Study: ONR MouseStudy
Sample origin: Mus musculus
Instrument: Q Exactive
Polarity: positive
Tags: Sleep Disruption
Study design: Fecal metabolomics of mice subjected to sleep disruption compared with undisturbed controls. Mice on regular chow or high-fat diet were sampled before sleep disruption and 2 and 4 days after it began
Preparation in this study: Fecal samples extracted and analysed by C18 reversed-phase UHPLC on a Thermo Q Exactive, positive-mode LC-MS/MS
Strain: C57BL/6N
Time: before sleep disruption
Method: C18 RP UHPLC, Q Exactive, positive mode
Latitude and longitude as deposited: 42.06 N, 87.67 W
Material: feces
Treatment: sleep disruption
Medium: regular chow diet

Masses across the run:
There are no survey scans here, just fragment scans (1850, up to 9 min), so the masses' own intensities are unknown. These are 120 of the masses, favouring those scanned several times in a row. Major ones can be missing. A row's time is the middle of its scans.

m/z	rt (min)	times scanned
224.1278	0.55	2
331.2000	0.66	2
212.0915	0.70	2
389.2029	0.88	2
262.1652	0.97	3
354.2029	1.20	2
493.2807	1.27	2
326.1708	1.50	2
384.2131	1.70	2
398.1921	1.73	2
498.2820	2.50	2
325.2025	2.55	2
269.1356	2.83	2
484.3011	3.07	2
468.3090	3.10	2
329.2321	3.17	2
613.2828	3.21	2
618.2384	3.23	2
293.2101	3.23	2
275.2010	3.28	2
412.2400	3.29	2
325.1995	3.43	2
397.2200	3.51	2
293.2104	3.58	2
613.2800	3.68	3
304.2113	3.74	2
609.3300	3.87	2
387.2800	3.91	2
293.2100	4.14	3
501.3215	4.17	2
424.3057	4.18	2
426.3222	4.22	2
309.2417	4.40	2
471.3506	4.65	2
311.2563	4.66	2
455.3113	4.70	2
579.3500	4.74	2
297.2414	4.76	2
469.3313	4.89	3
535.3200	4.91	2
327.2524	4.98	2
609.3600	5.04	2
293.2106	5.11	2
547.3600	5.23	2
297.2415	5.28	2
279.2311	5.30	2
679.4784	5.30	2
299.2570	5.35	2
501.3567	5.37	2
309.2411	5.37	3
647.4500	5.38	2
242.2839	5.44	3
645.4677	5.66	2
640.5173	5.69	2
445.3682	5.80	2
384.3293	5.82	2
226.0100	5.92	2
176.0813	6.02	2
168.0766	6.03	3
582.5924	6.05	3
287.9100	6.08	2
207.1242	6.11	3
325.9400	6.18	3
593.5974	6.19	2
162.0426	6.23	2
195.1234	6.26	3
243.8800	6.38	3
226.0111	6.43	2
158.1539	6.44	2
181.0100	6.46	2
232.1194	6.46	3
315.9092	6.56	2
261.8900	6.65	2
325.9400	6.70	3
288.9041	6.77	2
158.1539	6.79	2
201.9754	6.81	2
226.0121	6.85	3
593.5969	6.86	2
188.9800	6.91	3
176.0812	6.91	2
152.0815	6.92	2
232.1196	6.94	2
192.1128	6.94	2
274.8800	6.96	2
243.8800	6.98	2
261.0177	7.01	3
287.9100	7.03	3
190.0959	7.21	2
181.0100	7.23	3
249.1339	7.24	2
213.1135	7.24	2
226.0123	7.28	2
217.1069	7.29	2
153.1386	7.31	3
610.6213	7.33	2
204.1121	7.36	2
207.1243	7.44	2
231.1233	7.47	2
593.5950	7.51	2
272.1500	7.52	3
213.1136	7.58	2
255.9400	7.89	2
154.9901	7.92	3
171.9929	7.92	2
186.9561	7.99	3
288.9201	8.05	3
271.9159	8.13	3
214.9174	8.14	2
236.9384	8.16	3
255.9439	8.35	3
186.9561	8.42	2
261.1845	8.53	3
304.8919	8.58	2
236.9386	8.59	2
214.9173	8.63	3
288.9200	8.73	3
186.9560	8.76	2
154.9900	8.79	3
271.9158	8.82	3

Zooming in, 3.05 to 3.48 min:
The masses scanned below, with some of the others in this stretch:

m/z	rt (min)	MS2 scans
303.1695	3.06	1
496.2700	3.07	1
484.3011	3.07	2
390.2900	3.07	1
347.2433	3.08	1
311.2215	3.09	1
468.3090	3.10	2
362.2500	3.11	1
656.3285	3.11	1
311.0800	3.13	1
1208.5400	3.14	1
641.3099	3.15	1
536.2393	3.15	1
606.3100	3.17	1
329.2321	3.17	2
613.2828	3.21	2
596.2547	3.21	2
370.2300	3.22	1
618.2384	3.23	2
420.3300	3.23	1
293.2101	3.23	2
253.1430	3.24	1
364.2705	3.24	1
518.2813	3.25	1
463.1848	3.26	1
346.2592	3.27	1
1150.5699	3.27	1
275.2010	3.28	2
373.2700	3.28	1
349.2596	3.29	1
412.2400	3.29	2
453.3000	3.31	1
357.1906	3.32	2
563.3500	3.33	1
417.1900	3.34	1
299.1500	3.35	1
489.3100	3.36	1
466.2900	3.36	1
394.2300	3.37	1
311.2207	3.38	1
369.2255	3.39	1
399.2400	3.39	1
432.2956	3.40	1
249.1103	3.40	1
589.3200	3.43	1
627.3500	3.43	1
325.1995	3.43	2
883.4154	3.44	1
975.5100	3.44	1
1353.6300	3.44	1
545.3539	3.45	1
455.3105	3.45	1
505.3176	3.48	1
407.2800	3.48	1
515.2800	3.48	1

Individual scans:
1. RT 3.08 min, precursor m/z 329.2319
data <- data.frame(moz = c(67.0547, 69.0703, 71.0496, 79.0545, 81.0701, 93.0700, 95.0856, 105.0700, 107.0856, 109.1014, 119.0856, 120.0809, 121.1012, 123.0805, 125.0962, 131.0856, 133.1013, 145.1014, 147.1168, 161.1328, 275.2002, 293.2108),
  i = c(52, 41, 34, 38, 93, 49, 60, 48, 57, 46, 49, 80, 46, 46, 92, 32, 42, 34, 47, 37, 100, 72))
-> Losses from the precursor: 2 H2O to 293.2108, 3 H2O to 275.2002. Low-mass fragments fit 120.0809 C8H10N+, 107.0856 C8H11+, 95.0856 C7H11+, 81.0701 C6H9+, 67.0547 C5H7+. Commonly read as 120.0809 (phenylalanine immonium), though other structures fit.

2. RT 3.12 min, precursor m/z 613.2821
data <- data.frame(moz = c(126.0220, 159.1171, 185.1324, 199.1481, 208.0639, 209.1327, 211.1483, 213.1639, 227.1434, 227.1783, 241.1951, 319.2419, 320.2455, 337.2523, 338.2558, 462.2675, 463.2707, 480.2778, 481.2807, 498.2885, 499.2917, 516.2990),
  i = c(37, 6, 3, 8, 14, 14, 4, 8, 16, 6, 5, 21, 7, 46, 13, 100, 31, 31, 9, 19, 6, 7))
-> [M+NH4]+ of C26H45NO10S2; a weak lead is 3-Sulfocholyltaurine, CC(CCC(=O)NCCS(=O)(=O)O)C1CCC2C3C(O)CC4CC(OS(=O)(=O)O)CCC4(C)C3CC(O)C12C or something close to it.
Ranked candidates for C26H45NO10S2 [M+NH4]+: 28% 3-Sulfocholyltaurine, CC(CCC(=O)NCCS(=O)(=O)O)C1CCC2C3C(O)CC4CC(OS(=O)(=O)O)CCC4(C)C3CC(O)C12C; 14% CC(CCC(=O)NCCS(=O)(=O)O)C1CCC2C3C(OS(=O)(=O)O)CC4CC(O)CCC4(C)C3CC(O)C12C; 3% CC(CCC(=O)NCCS(=O)(=O)O)C1CCC2C3C(O)CC4CC(O)CCC4(C)C3CC(OS(=O)(=O)O)C12C (in silico); 55% something else

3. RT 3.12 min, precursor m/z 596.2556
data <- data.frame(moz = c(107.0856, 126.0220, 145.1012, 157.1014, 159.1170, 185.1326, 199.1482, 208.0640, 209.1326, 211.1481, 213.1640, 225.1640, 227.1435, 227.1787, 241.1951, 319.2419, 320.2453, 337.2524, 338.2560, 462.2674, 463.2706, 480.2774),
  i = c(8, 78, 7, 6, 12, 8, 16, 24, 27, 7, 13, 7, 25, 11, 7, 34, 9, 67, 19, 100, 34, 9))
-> Comes out with scan 2, and together they fit one molecule, C26H45NO10S2, as [M+NH4]+ there and [M+H]+ here. [M+H]+ of C26H45NO10S2; a weak lead is 3-Sulfocholyltaurine, CC(CCC(=O)NCCS(=O)(=O)O)C1CCC2C3C(O)CC4CC(OS(=O)(=O)O)CCC4(C)C3CC(O)C12C or something close to it. Class: Steroids and steroid derivatives.
Ranked candidates for C26H45NO10S2 [M+H]+: 40% 3-Sulfocholyltaurine, CC(CCC(=O)NCCS(=O)(=O)O)C1CCC2C3C(O)CC4CC(OS(=O)(=O)O)CCC4(C)C3CC(O)C12C; 13% CC(CCC(=O)NCCS(=O)(=O)O)C1CCC2C3C(OS(=O)(=O)O)CC4CC(O)CCC4(C)C3CC(O)C12C; 6% CC(CCC(=O)NCCS(=O)(=O)O)C1CCC2C3C(OS(=O)(=O)O)C(O)C4CC(O)CCC4(C)C3CCC12C; 41% something else

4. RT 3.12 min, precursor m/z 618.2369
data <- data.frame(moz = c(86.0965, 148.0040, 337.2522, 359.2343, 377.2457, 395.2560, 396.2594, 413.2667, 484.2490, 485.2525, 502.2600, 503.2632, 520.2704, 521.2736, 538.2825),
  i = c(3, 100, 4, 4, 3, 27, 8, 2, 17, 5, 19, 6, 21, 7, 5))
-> Appears at about the same time as scan 2, and the two masses fit one molecule, C26H45NO10S2, as [M+NH4]+ there and [M+Na]+ here. [M+Na]+ of C26H45NO10S2; a weak lead is 3-Sulfocholyltaurine, CC(CCC(=O)NCCS(=O)(=O)O)C1CCC2C3C(O)CC4CC(OS(=O)(=O)O)CCC4(C)C3CC(O)C12C or something close to it. Class: Steroids and steroid derivatives.
Ranked candidates for C26H45NO10S2 [M+Na]+: 14% 3-Sulfocholyltaurine, CC(CCC(=O)NCCS(=O)(=O)O)C1CCC2C3C(O)CC4CC(OS(=O)(=O)O)CCC4(C)C3CC(O)C12C; 9% CC(CCC(=O)NCCS(=O)(=O)O)C1CCC2C3C(OS(=O)(=O)O)CC4CC(O)CCC4(C)C3CC(O)C12C; 7% CC(CCC(=O)NCCS(=O)(=O)O)C1CCC2C3C(OS(=O)(=O)O)C(O)C4CC(O)CCC4(C)C3CCC12C; 70% something else

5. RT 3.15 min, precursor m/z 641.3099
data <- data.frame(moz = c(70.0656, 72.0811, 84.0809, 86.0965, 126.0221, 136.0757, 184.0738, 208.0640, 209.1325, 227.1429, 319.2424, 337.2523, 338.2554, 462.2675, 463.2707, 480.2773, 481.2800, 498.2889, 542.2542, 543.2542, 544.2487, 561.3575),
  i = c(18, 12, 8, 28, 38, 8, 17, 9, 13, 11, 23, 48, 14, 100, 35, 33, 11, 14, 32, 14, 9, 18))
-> Low-mass fragments fit 86.0965 C5H12N+, 84.0809 C5H10N+, 72.0811 C4H10N+, 70.0656 C4H8N+. Commonly read as 70.0656 (proline immonium), though other structures fit.

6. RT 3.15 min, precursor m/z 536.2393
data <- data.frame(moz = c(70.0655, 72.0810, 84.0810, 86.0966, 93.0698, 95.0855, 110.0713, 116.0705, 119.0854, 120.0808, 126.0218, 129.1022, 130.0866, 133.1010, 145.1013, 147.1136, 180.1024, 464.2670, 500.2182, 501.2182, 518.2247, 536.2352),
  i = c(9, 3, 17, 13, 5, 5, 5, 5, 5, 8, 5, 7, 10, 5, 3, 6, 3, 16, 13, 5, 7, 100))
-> Losses from the precursor: 2 H2O to 500.2182. Low-mass fragments fit 120.0808 C8H10N+, 119.0854 C9H11+, 86.0966 C5H12N+, 84.0810 C5H10N+, 70.0655 C4H8N+. Commonly read as 120.0808 (phenylalanine immonium), 86.0966 (leucine or isoleucine immonium), 84.0810 (lysine or pipecolate immonium), though other structures fit.

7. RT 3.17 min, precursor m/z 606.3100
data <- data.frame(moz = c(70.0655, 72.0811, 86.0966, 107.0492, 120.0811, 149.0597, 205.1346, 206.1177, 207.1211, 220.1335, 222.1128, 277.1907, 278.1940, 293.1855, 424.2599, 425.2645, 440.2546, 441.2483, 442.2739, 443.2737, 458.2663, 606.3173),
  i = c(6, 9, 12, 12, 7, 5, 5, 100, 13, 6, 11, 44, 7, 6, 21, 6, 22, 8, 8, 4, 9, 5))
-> Low-mass fragments fit 120.0811 C8H10N+, 86.0966 C5H12N+, 72.0811 C4H10N+, 70.0655 C4H8N+.

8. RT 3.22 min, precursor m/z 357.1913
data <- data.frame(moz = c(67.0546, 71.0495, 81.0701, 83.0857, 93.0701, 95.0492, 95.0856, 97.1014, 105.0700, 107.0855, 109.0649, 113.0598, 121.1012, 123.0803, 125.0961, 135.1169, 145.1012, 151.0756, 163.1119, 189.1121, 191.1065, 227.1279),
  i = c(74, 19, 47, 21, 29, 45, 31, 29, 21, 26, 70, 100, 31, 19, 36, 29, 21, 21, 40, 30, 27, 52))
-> Tentative formulas, best first: C19H25N4O3+, score 0.21. Low-mass fragments fit 97.1014 C7H13+, 95.0856 C7H11+, 93.0701 C7H9+, 81.0701 C6H9+, 67.0546 C5H7+.

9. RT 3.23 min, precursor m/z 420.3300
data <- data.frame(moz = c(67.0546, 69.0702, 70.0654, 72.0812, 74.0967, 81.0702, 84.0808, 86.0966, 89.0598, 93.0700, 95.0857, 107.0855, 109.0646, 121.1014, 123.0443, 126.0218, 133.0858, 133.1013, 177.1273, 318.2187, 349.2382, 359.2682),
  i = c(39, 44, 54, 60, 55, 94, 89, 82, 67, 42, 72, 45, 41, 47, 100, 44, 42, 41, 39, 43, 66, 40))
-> Low-mass fragments fit 95.0857 C7H11+, 89.0598 C4H9O2+, 86.0966 C5H12N+, 84.0808 C5H10N+, 81.0702 C6H9+. Commonly read as 89.0598 (polyethylene glycol unit), 86.0966 (leucine or isoleucine immonium), 84.0808 (lysine or pipecolate immonium), though other structures fit.

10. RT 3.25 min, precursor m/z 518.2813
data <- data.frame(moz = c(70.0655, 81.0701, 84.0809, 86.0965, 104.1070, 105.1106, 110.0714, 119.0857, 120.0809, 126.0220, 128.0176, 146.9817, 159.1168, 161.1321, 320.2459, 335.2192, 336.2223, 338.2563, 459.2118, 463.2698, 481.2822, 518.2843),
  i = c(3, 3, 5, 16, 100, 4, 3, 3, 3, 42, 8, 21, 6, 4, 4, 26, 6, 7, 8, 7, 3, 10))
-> Assigned ions: 146.9817 C2H5NaO4P+, 104.1070 C5H14NO+, 86.0965 C5H12N+. Ion C23H46NNaO8P+, likely [M+Na]+ of C23H46NO8P; structure open. Class: Glycerophospholipids.

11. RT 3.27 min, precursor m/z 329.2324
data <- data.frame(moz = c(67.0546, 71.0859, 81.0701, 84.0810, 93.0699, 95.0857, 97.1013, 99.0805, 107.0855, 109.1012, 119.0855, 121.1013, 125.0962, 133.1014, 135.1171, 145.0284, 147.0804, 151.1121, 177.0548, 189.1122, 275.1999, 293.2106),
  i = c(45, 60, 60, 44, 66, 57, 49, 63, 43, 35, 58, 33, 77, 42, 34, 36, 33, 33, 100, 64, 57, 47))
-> Losses from the precursor: 2 H2O to 293.2106, 3 H2O to 275.1999. Low-mass fragments fit 119.0855 C9H11+, 95.0857 C7H11+, 93.0699 C7H9+, 81.0701 C6H9+, 71.0859 C5H11+.

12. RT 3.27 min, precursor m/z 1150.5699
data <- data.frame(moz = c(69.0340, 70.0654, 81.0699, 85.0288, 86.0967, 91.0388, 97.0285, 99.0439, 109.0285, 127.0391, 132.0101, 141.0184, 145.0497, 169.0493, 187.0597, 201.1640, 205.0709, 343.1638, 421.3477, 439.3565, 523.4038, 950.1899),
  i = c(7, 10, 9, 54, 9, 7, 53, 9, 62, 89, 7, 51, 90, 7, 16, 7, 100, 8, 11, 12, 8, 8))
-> Ion formula probably C55H89O25+. The selected precursor is its M+1 isotope peak.

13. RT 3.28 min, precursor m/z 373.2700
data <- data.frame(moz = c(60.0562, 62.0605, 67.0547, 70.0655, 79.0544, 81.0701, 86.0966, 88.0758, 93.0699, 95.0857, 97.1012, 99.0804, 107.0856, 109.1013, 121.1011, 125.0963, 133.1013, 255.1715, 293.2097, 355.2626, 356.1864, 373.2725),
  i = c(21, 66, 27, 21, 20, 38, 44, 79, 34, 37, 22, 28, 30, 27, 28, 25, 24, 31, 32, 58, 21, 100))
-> Low-mass fragments fit 95.0857 C7H11+, 88.0758 C4H10NO+, 86.0966 C5H12N+, 81.0701 C6H9+, 62.0605 C2H8NO+. Commonly read as 86.0966 (leucine or isoleucine immonium), though other structures fit.

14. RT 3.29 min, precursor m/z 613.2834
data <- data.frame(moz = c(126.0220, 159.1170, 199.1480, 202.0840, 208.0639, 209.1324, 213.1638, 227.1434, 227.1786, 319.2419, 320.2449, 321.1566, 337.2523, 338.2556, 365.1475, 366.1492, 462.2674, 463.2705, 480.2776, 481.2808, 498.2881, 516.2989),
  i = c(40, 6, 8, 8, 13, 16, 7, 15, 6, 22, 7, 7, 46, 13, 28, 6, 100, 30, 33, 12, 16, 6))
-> [M+NH4]+ of C26H45NO10S2; a weak lead is 3-Sulfocholyltaurine, CC(CCC(=O)NCCS(=O)(=O)O)C1CCC2C3C(O)CC4CC(OS(=O)(=O)O)CCC4(C)C3CC(O)C12C or something close to it. Class: Steroids and steroid derivatives.
Ranked candidates for C26H45NO10S2 [M+NH4]+: 28% 3-Sulfocholyltaurine, CC(CCC(=O)NCCS(=O)(=O)O)C1CCC2C3C(O)CC4CC(OS(=O)(=O)O)CCC4(C)C3CC(O)C12C; 14% CC(CCC(=O)NCCS(=O)(=O)O)C1CCC2C3C(OS(=O)(=O)O)CC4CC(O)CCC4(C)C3CC(O)C12C; 3% CC(CCC(=O)NCCS(=O)(=O)O)C1CCC2C3C(O)CC4CC(O)CCC4(C)C3CC(OS(=O)(=O)O)C12C (in silico); 55% something else

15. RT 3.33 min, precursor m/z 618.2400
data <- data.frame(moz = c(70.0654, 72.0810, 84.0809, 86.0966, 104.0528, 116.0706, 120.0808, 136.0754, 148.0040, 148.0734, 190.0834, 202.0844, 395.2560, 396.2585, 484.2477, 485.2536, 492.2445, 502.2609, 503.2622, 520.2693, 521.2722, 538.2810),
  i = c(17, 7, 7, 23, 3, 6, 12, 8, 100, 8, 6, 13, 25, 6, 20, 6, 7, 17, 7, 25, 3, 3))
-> This mass peaks at the same time as that of scan 2, and together they fit one molecule, C26H45NO10S2, as [M+NH4]+ there and [M+Na]+ here. Assigned ions: 520.2693 C26H43NNaO6S+, 202.0844 C10H13NNaO2+, 86.0966 C5H12N+, 70.0654 C4H8N+. [M+Na]+ of C26H45NO10S2; a weak lead is 3-Sulfocholyltaurine, CC(CCC(=O)NCCS(=O)(=O)O)C1CCC2C3C(O)CC4CC(OS(=O)(=O)O)CCC4(C)C3CC(O)C12C or something close to it.
Ranked candidates for C26H45NO10S2 [M+Na]+: 13% 3-Sulfocholyltaurine, CC(CCC(=O)NCCS(=O)(=O)O)C1CCC2C3C(O)CC4CC(OS(=O)(=O)O)CCC4(C)C3CC(O)C12C; 9% CC(CCC(=O)NCCS(=O)(=O)O)C1CCC2C3C(OS(=O)(=O)O)CC4CC(O)CCC4(C)C3CC(O)C12C; 7% CC(CCC(=O)NCCS(=O)(=O)O)C1CCC2C3C(OS(=O)(=O)O)C(O)C4CC(O)CCC4(C)C3CCC12C; 71% something else

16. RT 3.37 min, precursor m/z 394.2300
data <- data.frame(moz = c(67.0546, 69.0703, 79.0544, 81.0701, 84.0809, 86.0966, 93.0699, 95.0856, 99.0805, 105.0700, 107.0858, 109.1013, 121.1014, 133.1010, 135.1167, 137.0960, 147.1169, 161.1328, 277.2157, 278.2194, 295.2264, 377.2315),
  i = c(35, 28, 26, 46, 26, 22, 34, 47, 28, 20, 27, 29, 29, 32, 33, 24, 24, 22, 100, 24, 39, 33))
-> Ion formula probably C20H32N3O5+. A better scan would help confirm this.

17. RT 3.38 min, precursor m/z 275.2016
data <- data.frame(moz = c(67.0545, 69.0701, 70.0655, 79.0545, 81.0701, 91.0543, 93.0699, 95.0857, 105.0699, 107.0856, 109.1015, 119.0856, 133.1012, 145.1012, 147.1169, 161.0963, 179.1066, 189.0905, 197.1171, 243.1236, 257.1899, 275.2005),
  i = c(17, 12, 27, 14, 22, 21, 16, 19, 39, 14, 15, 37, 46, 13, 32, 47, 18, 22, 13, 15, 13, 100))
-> Losses from the precursor: H2O to 257.1899. Low-mass fragments fit 147.1169 C11H15+, 119.0856 C9H11+, 105.0699 C8H9+, 81.0701 C6H9+, 70.0655 C4H8N+. Commonly read as 70.0655 (proline immonium), though other structures fit.

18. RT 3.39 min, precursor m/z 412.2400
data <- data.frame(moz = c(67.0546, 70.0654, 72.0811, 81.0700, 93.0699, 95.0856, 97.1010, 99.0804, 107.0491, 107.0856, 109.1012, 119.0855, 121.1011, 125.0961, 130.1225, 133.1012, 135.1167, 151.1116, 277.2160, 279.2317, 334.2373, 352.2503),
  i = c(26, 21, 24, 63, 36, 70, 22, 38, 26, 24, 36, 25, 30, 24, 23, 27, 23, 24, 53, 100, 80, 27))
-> Low-mass fragments fit 109.1012 C8H13+, 95.0856 C7H11+, 93.0699 C7H9+, 81.0700 C6H9+, 67.0546 C5H7+.

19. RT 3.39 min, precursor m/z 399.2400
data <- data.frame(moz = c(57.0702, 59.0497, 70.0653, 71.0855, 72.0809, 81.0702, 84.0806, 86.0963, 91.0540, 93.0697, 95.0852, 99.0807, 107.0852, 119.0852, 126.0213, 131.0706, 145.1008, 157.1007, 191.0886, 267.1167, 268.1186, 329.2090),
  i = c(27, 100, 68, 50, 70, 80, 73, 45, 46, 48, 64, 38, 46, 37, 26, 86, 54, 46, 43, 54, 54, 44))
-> Tentative formulas, best first: C22H31N4O3+, score 0.13. Low-mass fragments fit 84.0806 C5H10N+, 81.0702 C6H9+, 72.0809 C4H10N+, 70.0653 C4H8N+, 59.0497 C3H7O+. Commonly read as 84.0806 (lysine or pipecolate immonium), 70.0653 (proline immonium), though other structures fit.

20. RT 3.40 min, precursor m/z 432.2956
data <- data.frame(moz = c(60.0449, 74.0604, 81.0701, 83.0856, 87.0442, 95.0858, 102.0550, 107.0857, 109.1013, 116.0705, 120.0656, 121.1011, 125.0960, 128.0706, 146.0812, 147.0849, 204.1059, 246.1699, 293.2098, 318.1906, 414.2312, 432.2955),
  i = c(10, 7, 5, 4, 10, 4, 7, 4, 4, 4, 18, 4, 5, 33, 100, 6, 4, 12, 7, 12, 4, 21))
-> Tentative formulas, best first: C22H42NO7+, score 0.84. The first would be C22H41NO7 as [M+H]+. Low-mass fragments fit 146.0812 C6H12NO3+, 120.0656 C4H10NO3+, 87.0442 C4H7O2+, 74.0604 C3H8NO+, 60.0449 C2H6NO+.

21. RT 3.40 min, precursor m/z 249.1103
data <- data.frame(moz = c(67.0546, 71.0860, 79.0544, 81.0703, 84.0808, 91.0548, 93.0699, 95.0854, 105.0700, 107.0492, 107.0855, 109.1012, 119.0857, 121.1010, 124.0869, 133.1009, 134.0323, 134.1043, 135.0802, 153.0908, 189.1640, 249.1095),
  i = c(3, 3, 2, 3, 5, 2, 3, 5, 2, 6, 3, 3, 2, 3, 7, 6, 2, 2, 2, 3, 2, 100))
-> Low-mass fragments fit 107.0855 C8H11+, 95.0854 C7H11+, 84.0808 C5H10N+, 81.0703 C6H9+, 67.0546 C5H7+. Commonly read as 84.0808 (lysine or pipecolate immonium), though other structures fit.

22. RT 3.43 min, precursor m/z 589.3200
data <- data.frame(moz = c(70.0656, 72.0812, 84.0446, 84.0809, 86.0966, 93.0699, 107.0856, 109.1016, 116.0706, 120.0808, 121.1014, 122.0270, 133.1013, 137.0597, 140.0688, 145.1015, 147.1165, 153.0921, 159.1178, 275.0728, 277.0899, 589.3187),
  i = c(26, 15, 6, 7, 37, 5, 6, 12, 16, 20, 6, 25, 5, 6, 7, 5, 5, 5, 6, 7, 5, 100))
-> Low-mass fragments fit 120.0808 C8H10N+, 116.0706 C5H10NO2+, 86.0966 C5H12N+, 72.0812 C4H10N+, 70.0656 C4H8N+. Commonly read as 120.0808 (phenylalanine immonium), 86.0966 (leucine or isoleucine immonium), 70.0656 (proline immonium), though other structures fit.

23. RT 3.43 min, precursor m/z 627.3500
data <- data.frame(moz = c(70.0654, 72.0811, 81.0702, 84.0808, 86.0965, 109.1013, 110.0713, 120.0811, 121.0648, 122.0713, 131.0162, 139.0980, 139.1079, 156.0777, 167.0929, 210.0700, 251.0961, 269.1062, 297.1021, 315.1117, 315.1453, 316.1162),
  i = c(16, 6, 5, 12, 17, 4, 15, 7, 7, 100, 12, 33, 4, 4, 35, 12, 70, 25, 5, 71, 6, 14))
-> Low-mass fragments fit 120.0811 C8H10N+, 86.0965 C5H12N+, 84.0808 C5H10N+, 72.0811 C4H10N+, 70.0654 C4H8N+. Commonly read as 86.0965 (leucine or isoleucine immonium), 70.0654 (proline immonium), though other structures fit.

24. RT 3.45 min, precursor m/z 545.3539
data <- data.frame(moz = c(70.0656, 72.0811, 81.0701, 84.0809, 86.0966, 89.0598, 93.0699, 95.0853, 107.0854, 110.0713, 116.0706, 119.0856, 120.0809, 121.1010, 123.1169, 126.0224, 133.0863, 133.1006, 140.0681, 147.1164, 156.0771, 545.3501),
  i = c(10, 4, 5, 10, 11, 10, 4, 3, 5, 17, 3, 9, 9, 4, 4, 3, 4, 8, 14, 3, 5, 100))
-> Low-mass fragments fit 120.0809 C8H10N+, 89.0598 C4H9O2+, 86.0966 C5H12N+, 84.0809 C5H10N+, 70.0656 C4H8N+. Commonly read as 120.0809 (phenylalanine immonium), 89.0598 (polyethylene glycol unit), 86.0966 (leucine or isoleucine immonium), though other structures fit.

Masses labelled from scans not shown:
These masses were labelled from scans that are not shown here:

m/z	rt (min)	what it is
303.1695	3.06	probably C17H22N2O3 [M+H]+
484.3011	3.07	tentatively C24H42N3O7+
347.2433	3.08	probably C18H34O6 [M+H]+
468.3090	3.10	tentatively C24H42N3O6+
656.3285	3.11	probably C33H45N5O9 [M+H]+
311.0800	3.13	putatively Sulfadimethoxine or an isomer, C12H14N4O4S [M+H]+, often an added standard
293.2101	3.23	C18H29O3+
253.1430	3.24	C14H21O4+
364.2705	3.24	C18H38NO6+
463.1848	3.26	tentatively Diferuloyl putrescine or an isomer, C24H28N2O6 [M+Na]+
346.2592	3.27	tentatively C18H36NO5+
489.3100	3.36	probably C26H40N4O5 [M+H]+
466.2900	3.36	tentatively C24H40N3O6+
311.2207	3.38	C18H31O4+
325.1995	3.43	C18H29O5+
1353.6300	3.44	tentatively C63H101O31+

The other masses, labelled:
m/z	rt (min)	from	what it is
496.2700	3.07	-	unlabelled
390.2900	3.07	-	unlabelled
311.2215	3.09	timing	probably [M+H-2H2O]+ of the molecule that gives 347.2433 (C18H34O6)
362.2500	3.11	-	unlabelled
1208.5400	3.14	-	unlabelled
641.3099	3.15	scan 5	unlabelled
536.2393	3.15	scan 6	unlabelled
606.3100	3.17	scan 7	unlabelled
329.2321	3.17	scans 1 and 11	unlabelled
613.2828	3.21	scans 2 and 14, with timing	probably [M+NH4]+ of the molecule that gives 596.2547 (tentatively 3-Sulfocholyltaurine or an isomer)
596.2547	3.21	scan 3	tentatively 3-Sulfocholyltaurine or an isomer, C26H45NO10S2 [M+H]+
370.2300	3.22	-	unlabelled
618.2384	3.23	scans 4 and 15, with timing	probably [M+Na]+ of the molecule that gives 596.2547 (tentatively 3-Sulfocholyltaurine or an isomer)
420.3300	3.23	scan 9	unlabelled
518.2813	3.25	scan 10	probably C23H46NO8P [M+Na]+
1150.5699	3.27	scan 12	perhaps an isotope peak of C55H89O25+
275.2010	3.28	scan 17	unlabelled
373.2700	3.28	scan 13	unlabelled
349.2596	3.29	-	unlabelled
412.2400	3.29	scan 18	unlabelled
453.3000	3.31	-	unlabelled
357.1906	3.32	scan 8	unlabelled
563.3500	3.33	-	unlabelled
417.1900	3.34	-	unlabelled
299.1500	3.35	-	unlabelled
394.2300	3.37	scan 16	tentatively C20H32N3O5+
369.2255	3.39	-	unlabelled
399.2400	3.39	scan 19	unlabelled
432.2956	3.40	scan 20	unlabelled
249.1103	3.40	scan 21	unlabelled
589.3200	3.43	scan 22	unlabelled
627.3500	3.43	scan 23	unlabelled
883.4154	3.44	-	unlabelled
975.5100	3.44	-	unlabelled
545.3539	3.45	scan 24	unlabelled
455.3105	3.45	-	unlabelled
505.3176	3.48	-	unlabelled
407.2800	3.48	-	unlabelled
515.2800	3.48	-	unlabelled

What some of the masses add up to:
- At 3.08 min, 2 masses probably come from one molecule, C18H34O6: 347.2433 [M+H]+ and 311.2215 [M+H-2H2O]+.
- At 3.21 min, 3 masses probably come from one molecule, tentatively 3-Sulfocholyltaurine or an isomer (C26H45NO10S2): 596.2547 [M+H]+, 618.2384 [M+Na]+ and 613.2828 [M+NH4]+.